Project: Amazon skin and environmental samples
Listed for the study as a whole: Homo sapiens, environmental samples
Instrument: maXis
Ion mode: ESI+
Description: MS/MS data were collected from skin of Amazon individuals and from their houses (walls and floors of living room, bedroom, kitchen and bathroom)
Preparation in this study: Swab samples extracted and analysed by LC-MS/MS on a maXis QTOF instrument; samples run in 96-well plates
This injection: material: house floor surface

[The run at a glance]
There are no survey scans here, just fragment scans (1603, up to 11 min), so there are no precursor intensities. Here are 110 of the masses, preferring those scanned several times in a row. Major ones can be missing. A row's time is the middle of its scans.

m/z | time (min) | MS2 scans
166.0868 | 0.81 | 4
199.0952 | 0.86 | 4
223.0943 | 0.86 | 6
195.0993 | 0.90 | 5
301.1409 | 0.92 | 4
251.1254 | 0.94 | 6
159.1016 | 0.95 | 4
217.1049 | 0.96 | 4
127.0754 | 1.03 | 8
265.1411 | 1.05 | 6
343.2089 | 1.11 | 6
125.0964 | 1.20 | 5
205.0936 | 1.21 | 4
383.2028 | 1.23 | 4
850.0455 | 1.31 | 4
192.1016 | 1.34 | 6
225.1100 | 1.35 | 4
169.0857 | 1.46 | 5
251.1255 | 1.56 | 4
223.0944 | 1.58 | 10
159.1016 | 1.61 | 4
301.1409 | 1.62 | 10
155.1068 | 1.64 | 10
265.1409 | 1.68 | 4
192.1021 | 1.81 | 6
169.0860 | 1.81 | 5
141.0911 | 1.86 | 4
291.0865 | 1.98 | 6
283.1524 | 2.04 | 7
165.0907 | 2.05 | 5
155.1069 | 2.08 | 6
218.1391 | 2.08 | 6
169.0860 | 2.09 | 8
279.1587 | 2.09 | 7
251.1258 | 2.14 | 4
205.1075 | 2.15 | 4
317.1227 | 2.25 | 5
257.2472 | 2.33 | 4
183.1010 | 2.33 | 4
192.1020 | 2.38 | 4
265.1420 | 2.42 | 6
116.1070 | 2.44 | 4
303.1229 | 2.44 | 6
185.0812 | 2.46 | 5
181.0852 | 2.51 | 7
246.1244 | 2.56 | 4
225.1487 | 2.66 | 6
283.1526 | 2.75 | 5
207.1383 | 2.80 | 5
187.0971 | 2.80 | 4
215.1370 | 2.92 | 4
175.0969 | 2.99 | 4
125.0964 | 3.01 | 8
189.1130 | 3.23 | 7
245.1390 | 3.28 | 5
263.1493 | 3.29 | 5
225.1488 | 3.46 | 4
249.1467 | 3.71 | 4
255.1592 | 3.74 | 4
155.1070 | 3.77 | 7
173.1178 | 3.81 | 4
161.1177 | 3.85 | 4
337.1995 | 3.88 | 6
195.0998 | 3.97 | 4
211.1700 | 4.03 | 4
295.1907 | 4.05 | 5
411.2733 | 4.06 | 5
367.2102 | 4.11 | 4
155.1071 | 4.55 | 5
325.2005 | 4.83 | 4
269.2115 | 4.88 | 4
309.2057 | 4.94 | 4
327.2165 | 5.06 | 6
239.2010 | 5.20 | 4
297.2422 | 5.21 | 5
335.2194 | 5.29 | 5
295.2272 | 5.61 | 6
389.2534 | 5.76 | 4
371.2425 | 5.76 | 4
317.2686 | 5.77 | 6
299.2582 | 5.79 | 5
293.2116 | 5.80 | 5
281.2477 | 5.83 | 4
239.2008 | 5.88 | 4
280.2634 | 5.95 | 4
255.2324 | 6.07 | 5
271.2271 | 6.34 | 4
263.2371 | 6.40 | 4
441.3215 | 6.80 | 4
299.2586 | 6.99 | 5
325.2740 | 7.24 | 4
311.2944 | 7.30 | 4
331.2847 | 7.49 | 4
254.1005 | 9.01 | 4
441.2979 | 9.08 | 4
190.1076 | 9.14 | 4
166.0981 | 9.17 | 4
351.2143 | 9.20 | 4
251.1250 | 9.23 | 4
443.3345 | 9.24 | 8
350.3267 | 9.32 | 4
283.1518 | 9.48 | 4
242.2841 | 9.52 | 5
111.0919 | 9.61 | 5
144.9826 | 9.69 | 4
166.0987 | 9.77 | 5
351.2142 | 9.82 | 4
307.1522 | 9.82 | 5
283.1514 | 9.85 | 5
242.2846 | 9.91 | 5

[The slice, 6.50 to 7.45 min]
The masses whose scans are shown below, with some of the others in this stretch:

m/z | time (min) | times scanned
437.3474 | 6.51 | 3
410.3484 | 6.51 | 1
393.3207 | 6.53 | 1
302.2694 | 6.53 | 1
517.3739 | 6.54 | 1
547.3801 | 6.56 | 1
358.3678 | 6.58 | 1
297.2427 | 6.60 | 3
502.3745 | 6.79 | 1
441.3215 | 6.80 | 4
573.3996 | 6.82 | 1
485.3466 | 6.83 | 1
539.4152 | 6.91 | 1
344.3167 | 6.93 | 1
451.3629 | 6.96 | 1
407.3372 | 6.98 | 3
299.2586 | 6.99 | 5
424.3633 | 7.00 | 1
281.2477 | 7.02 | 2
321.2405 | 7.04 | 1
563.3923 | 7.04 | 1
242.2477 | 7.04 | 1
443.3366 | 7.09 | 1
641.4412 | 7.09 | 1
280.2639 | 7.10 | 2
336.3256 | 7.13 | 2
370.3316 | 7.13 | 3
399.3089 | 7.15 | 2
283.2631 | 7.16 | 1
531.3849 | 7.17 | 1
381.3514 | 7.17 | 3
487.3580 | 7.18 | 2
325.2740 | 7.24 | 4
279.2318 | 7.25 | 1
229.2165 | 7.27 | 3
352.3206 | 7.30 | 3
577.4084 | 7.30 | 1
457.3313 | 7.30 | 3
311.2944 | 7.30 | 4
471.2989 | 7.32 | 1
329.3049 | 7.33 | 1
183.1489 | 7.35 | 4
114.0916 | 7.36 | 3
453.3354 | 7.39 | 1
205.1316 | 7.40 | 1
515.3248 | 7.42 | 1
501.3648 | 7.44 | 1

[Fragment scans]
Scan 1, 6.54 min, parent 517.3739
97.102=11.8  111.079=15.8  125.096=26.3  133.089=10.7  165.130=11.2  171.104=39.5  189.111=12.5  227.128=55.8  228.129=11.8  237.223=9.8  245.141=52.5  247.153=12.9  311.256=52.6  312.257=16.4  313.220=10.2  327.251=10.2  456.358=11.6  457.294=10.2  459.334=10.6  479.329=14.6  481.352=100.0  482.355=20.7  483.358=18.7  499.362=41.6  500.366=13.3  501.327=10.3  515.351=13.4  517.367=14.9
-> Ion formula probably C28H53O8+.
Peak formulas, by exact mass:
  499.362 C28H51O7+ (loss of H2O)
  481.352 C28H49O6+ (loss of 2 H2O)
  459.334 C25H47O7+ (loss of C3H6O)
  327.251 C19H35O4+
  311.256 C19H35O3+
  247.153 C12H23O5+
  227.128 C12H19O4+
  189.111 C9H17O4+
  125.096 C8H13O+
  97.102 C7H13+

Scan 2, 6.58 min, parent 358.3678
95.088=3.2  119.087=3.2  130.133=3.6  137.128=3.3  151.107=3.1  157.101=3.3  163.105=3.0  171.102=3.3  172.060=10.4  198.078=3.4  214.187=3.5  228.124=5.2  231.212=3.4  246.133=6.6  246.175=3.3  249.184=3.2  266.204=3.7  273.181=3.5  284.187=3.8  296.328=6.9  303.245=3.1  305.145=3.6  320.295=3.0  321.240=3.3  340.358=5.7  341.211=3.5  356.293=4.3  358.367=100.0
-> Ion formula probably C22H48NO2+.

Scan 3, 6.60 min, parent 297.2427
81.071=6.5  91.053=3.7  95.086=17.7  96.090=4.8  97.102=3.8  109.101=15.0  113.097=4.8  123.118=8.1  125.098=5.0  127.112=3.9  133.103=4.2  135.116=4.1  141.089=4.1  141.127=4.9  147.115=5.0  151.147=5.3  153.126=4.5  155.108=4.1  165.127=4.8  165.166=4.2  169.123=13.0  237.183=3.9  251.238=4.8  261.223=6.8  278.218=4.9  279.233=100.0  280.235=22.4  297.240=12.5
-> The ion is C18H33O3+.
Peak formulas, by exact mass:
  297.240 C18H33O3+ precursor
  279.233 C18H31O2+ (loss of H2O)
  261.223 C18H29O+ (loss of 2 H2O)
  251.238 C17H31O+ (loss of CH2O2)
  169.123 C10H17O2+
  165.127 C11H17O+
  141.127 C9H17O+
  135.116 C10H15+
  113.097 C7H13O+
  109.101 C8H13+
  95.086 C7H11+

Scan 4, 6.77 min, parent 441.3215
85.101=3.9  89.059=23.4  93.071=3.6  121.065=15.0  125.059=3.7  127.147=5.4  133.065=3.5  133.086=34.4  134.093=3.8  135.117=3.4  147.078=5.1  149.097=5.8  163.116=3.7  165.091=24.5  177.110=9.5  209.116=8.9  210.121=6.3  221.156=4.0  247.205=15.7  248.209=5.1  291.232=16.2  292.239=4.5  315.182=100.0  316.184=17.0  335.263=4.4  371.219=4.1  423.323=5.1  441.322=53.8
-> C25H45O6+; most likely C25H44O6 as [M+H]+. No structure assigned. Likely class: Benzene and substituted derivatives.
Peak formulas, by exact mass:
  441.322 C25H45O6+ precursor
  315.182 C16H27O6+
  291.232 C19H31O2+
  247.205 C17H27O+
  209.116 C12H17O3+
  165.091 C10H13O2+
  149.097 C10H13O+
  121.065 C8H9O+
Structure candidates for C25H44O6 [M+H]+, most likely first:
  0.23 CCCCCCC(C)(C)c1ccc(OCCOCCOCCOCCOCCO)cc1
  0.22 CCCCCCCCCc1ccc(OCCOCCOCCOCCOCCO)cc1
  0.55 other

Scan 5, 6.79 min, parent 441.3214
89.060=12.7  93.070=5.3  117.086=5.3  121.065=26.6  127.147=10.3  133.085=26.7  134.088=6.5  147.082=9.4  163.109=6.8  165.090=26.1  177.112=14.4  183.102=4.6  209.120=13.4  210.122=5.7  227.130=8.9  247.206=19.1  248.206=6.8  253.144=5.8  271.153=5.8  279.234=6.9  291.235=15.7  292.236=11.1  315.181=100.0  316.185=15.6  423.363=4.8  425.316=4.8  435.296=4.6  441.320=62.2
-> C25H45O6+; most likely C25H44O6 as [M+H]+. No structure assigned. Likely class: Benzene and substituted derivatives.
Peak formulas, by exact mass:
  441.320 C25H45O6+ precursor
  315.181 C16H27O6+
  279.234 C18H31O2+
  271.153 C14H23O5+
  253.144 C14H21O4+
  247.206 C17H27O+
  183.102 C10H15O3+
  165.090 C10H13O2+
  127.147 C9H19+
  121.065 C8H9O+
  93.070 C7H9+
Structure candidates for C25H44O6 [M+H]+, most likely first:
  0.23 CCCCCCC(C)(C)c1ccc(OCCOCCOCCOCCOCCO)cc1
  0.22 CCCCCCCCCc1ccc(OCCOCCOCCOCCOCCO)cc1
  0.55 other

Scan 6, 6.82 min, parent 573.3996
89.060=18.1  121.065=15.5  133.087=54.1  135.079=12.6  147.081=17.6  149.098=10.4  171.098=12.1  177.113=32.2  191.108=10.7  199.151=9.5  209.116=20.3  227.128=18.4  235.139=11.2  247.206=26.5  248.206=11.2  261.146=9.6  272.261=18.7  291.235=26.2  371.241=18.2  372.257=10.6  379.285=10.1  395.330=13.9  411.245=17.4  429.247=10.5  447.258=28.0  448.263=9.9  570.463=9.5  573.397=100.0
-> Ion formula probably C31H57O9+. This scan alone may not settle the call.

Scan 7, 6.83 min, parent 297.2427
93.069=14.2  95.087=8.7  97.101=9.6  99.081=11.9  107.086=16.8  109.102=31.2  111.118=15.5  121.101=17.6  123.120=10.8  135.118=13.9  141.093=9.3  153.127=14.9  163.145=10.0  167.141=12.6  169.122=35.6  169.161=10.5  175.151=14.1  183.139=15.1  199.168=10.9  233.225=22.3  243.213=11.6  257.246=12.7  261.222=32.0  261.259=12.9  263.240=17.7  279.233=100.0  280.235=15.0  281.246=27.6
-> The ion is C18H33O3+.
Peak formulas, by exact mass:
  279.233 C18H31O2+ (loss of H2O)
  261.222 C18H29O+ (loss of 2 H2O)
  233.225 C17H29+ (loss of CH2O2 + H2O)
  169.122 C10H17O2+
  153.127 C10H17O+
  121.101 C9H13+
  109.102 C8H13+
  107.086 C8H11+
  99.081 C6H11O+
  97.101 C7H13+
  95.087 C7H11+

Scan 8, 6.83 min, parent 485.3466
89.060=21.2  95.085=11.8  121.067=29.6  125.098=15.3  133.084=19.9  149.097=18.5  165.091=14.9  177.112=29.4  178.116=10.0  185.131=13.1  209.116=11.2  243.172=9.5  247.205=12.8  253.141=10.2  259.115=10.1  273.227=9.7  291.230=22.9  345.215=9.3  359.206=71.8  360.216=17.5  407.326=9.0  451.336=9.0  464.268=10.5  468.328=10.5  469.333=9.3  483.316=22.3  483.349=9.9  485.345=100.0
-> Ion formula probably C27H49O7+.

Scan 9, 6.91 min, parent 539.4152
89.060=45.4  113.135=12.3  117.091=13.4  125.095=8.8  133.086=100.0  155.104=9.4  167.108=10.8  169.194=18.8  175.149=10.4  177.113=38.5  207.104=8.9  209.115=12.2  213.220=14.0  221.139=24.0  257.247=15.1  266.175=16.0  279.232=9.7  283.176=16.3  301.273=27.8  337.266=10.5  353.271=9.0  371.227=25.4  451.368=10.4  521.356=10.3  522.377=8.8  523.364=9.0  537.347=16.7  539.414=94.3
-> Tentatively Octaethylene glycol monododecyl ether, CCCCCCCCCCCCOCCOCCOCCOCCOCCOCCOCCOCCO or a related isomer (C28H58O9, [M+H]+). Likely class: Organooxygen compounds.
Peak formulas, by exact mass:
  539.414 C28H59O9+ precursor
  371.227 C16H35O9+
  301.273 C18H37O3+
  283.176 C12H27O7+
  279.232 C18H31O2+
  257.247 C16H33O2+
  221.139 C10H21O5+
  177.113 C8H17O4+
  175.149 C13H19+
  133.086 C6H13O3+
  125.095 C8H13O+
  117.091 C6H13O2+
  89.060 C4H9O2+

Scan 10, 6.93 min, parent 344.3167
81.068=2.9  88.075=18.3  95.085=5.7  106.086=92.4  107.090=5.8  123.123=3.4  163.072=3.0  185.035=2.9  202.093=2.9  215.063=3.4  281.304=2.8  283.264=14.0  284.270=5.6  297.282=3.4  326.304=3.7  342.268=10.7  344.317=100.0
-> Likely N,N-bis(2-hydroxyethyl)hexadecanamide, CCCCCCCCCCCCCCCC(=O)N(CCO)CCO or a close isomer (C20H41NO3, [M+H]+). Likely class: Fatty Acyls.
Peak formulas, by exact mass:
  344.317 C20H42NO3+ precursor
  326.304 C20H40NO2+ (loss of H2O)
  283.264 C18H35O2+ (loss of C2H7NO)
  106.086 C4H12NO2+
  95.085 C7H11+
  88.075 C4H10NO+

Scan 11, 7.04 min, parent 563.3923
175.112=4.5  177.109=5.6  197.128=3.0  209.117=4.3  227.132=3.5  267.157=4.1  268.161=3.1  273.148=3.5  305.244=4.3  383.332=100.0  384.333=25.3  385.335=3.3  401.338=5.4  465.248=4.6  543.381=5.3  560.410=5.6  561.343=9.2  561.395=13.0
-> Ion formula probably C33H55O7+. This scan alone may not settle the call.
Peak formulas, by exact mass:
  383.332 C27H43O+
  209.117 C12H17O3+
  175.112 C12H15O+

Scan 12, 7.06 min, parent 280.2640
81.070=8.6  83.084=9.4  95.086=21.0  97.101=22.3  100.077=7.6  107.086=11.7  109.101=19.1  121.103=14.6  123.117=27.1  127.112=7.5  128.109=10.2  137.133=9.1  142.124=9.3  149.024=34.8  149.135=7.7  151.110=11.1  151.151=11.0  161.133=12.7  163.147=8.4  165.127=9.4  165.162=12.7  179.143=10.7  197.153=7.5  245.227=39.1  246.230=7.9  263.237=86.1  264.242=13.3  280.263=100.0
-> The ion is C18H34NO+.
Peak formulas, by exact mass:
  280.263 C18H34NO+ precursor
  263.237 C18H31O+ (loss of NH3)
  245.227 C18H29+ (loss of H2O + NH3)
  179.143 C12H19O+
  165.127 C11H17O+
  163.147 C12H19+
  137.133 C10H17+
  127.112 C8H15O+
  123.117 C9H15+
  109.101 C8H13+
  107.086 C8H11+
  97.101 C7H13+
  95.086 C7H11+
  81.070 C6H9+

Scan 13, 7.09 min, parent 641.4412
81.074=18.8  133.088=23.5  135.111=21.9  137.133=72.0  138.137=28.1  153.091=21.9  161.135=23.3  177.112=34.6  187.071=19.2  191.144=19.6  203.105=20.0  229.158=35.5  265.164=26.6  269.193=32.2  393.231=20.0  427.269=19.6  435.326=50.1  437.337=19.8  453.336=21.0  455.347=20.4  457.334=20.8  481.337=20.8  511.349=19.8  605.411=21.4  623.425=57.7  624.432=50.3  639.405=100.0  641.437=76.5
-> By mass alone: 137.133 C10H17+.

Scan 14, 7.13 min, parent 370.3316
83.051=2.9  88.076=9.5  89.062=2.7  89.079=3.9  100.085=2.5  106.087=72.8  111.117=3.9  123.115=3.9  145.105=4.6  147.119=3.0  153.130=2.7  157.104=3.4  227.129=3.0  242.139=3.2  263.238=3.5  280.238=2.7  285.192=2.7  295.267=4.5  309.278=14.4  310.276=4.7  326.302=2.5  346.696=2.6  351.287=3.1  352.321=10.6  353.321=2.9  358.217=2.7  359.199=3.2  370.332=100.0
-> The ion is C22H44NO3+.
Peak formulas, by exact mass:
  370.332 C22H44NO3+ precursor
  352.321 C22H42NO2+ (loss of H2O)
  310.276 C19H36NO2+ (loss of C3H8O)
  309.278 C20H37O2+ (loss of C2H7NO)
  111.117 C8H15+
  106.087 C4H12NO2+
  88.076 C4H10NO+

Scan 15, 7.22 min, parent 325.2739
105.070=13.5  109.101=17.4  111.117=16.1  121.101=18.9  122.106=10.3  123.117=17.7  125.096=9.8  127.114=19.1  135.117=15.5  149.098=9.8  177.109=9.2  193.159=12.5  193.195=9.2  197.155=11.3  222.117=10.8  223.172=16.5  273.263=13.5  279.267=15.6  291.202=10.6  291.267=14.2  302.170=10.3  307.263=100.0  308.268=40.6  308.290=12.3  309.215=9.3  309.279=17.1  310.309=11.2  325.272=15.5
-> The ion is C20H37O3+.
Peak formulas, by exact mass:
  325.272 C20H37O3+ precursor
  307.263 C20H35O2+ (loss of H2O)
  279.267 C19H35O+ (loss of CH2O2)
  193.195 C14H25+
  193.159 C13H21O+
  135.117 C10H15+
  125.096 C8H13O+
  123.117 C9H15+
  121.101 C9H13+
  111.117 C8H15+
  109.101 C8H13+
  105.070 C8H9+
Structure candidates for C20H36O3 [M+H]+, most likely first:
  0.06 CC(CCC1C(C)(O)CCC2C(C)(C)CCCC21C)CC(=O)O
  0.94 other

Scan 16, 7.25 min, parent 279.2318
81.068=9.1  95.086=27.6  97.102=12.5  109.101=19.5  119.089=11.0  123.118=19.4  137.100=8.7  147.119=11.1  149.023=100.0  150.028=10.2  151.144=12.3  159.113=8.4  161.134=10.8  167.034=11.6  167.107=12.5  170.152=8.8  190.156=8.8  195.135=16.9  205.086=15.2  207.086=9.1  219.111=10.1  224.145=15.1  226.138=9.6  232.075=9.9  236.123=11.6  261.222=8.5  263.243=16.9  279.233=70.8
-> Ion formula probably C18H31O2+. Some main peaks are unassigned, so the spectrum may be mixed.

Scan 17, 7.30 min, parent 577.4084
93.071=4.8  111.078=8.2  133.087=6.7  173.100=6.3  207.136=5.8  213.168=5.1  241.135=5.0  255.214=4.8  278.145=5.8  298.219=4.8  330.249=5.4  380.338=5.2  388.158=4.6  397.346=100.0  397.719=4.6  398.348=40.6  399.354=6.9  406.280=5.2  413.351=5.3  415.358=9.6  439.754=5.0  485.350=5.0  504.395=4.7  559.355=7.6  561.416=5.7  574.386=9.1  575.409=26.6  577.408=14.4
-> Ion formula probably C34H57O7+. This scan alone may not settle the call.
Peak formulas, by exact mass:
  577.408 C34H57O7+ precursor
  485.350 C27H49O7+ (loss of C7H8)
  415.358 C28H47O2+
  397.346 C28H45O+
  93.071 C7H9+
Structure candidates for C34H56O7 [M+H]+, most likely first:
  0.09 CC(C)C(C)CCC(C)C1CCC2C3CC=C4CC(OC5OC(CO)C(O)C(O)C5O)CCC4(C)C3C(=O)CC12C
  0.05 CC1CCC2(CC3CC4C5CCC6CC(OC7OC(CO)C(O)C(O)C7O)CCC6(C)C5CCC4(C)C3C2C)OC1
  0.86 other

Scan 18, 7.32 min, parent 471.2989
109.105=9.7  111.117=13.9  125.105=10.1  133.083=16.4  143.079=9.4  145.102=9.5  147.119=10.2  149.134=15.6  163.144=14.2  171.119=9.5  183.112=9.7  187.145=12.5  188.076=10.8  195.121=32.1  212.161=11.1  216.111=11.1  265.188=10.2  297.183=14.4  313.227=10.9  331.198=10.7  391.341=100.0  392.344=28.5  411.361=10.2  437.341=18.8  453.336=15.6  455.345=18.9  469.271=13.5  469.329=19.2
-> The ion is C22H47O8S+. This scan alone may not settle the call.

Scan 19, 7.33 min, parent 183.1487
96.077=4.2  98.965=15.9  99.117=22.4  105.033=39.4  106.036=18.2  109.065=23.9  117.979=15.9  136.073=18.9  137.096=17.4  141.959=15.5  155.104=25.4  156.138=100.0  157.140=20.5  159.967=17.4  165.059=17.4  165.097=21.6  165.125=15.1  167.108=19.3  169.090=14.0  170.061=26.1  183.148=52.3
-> The ion is C10H19N2O+. This scan alone may not settle the call. Some main peaks are unassigned, so the spectrum may be mixed.

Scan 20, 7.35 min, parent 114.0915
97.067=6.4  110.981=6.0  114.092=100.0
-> The ion is C6H12NO+. This scan alone may not settle the call.

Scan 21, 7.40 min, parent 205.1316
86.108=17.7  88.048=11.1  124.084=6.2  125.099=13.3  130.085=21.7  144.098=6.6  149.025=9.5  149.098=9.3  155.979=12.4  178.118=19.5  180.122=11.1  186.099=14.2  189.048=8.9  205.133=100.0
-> Ion formula probably C10H18N2NaO+. This ion alone may not settle the call.

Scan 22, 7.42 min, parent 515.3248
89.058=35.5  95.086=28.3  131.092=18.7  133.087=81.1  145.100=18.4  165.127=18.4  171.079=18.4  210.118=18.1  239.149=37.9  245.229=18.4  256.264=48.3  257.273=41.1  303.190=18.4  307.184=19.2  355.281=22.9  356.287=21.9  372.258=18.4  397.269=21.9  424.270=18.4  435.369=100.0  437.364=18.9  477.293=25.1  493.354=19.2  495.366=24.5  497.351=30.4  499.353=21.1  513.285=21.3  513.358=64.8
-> The ion is C24H51O9S+. This scan alone may not settle the call.

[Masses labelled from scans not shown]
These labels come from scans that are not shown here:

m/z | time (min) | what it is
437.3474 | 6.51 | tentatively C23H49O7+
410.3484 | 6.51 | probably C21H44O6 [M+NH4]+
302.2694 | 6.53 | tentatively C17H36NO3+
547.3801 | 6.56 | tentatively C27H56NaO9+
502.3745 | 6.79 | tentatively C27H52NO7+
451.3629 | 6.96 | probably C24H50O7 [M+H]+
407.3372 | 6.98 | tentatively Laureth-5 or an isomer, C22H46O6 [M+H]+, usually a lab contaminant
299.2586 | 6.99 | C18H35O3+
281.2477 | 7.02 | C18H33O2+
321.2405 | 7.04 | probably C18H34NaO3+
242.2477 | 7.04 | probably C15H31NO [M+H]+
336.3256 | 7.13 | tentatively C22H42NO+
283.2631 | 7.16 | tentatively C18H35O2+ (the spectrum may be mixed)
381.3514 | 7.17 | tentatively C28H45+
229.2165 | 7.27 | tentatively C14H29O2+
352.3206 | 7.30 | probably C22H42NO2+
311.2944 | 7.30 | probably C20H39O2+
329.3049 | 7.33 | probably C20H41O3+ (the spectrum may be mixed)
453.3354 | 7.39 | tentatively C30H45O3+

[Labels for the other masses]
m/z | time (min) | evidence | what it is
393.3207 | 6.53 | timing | probably [M+H]+ of the molecule that gives 410.3484 (C21H44O6)
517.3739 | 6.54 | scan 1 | tentatively C28H53O8+
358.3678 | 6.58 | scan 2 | tentatively C22H48NO2+
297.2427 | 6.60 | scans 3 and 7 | C18H33O3+
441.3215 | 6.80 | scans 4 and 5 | probably C25H44O6 [M+H]+
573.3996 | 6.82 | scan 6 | tentatively C31H57O9+
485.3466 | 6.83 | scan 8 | tentatively C27H49O7+
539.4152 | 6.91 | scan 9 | tentatively Octaethylene glycol monododecyl ether or an isomer, C28H58O9 [M+H]+, usually a lab contaminant
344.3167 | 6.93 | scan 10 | likely N,N-bis(2-hydroxyethyl)hexadecanamide or an isomer, C20H41NO3 [M+H]+, usually a lab contaminant
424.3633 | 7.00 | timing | probably [M+NH4]+ of the molecule that gives 407.3372 (tentatively Laureth-5 or an isomer), usually a lab contaminant
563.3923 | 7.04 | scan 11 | tentatively C33H55O7+
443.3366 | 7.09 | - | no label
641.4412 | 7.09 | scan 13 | no label
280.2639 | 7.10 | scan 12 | C18H34NO+
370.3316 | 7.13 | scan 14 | C22H44NO3+
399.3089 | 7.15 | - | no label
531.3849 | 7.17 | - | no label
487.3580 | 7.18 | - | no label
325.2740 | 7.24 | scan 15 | C20H37O3+
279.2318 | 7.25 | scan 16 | tentatively C18H31O2+ (the spectrum may be mixed)
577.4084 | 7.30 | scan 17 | tentatively C34H57O7+
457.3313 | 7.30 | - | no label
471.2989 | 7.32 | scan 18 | probably C22H47O8S+
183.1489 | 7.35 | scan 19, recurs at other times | probably C10H19N2O+ (the spectrum may be mixed) (perhaps background, or a peak's tail)
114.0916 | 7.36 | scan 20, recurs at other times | probably C6H12NO+ (perhaps background, or a peak's tail)
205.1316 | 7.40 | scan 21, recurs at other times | tentatively C10H18N2NaO+ (perhaps background, or a peak's tail)
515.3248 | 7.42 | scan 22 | probably C24H51O9S+
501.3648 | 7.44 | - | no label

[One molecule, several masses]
- At 6.51 min, 2 masses probably come from one molecule, C21H44O6: 410.3484 [M+NH4]+ and 393.3207 [M+H]+.
- At 6.98 min, 2 masses probably come from one molecule, tentatively Laureth-5 or an isomer (C22H46O6), usually a lab contaminant: 407.3372 [M+H]+ and 424.3633 [M+NH4]+.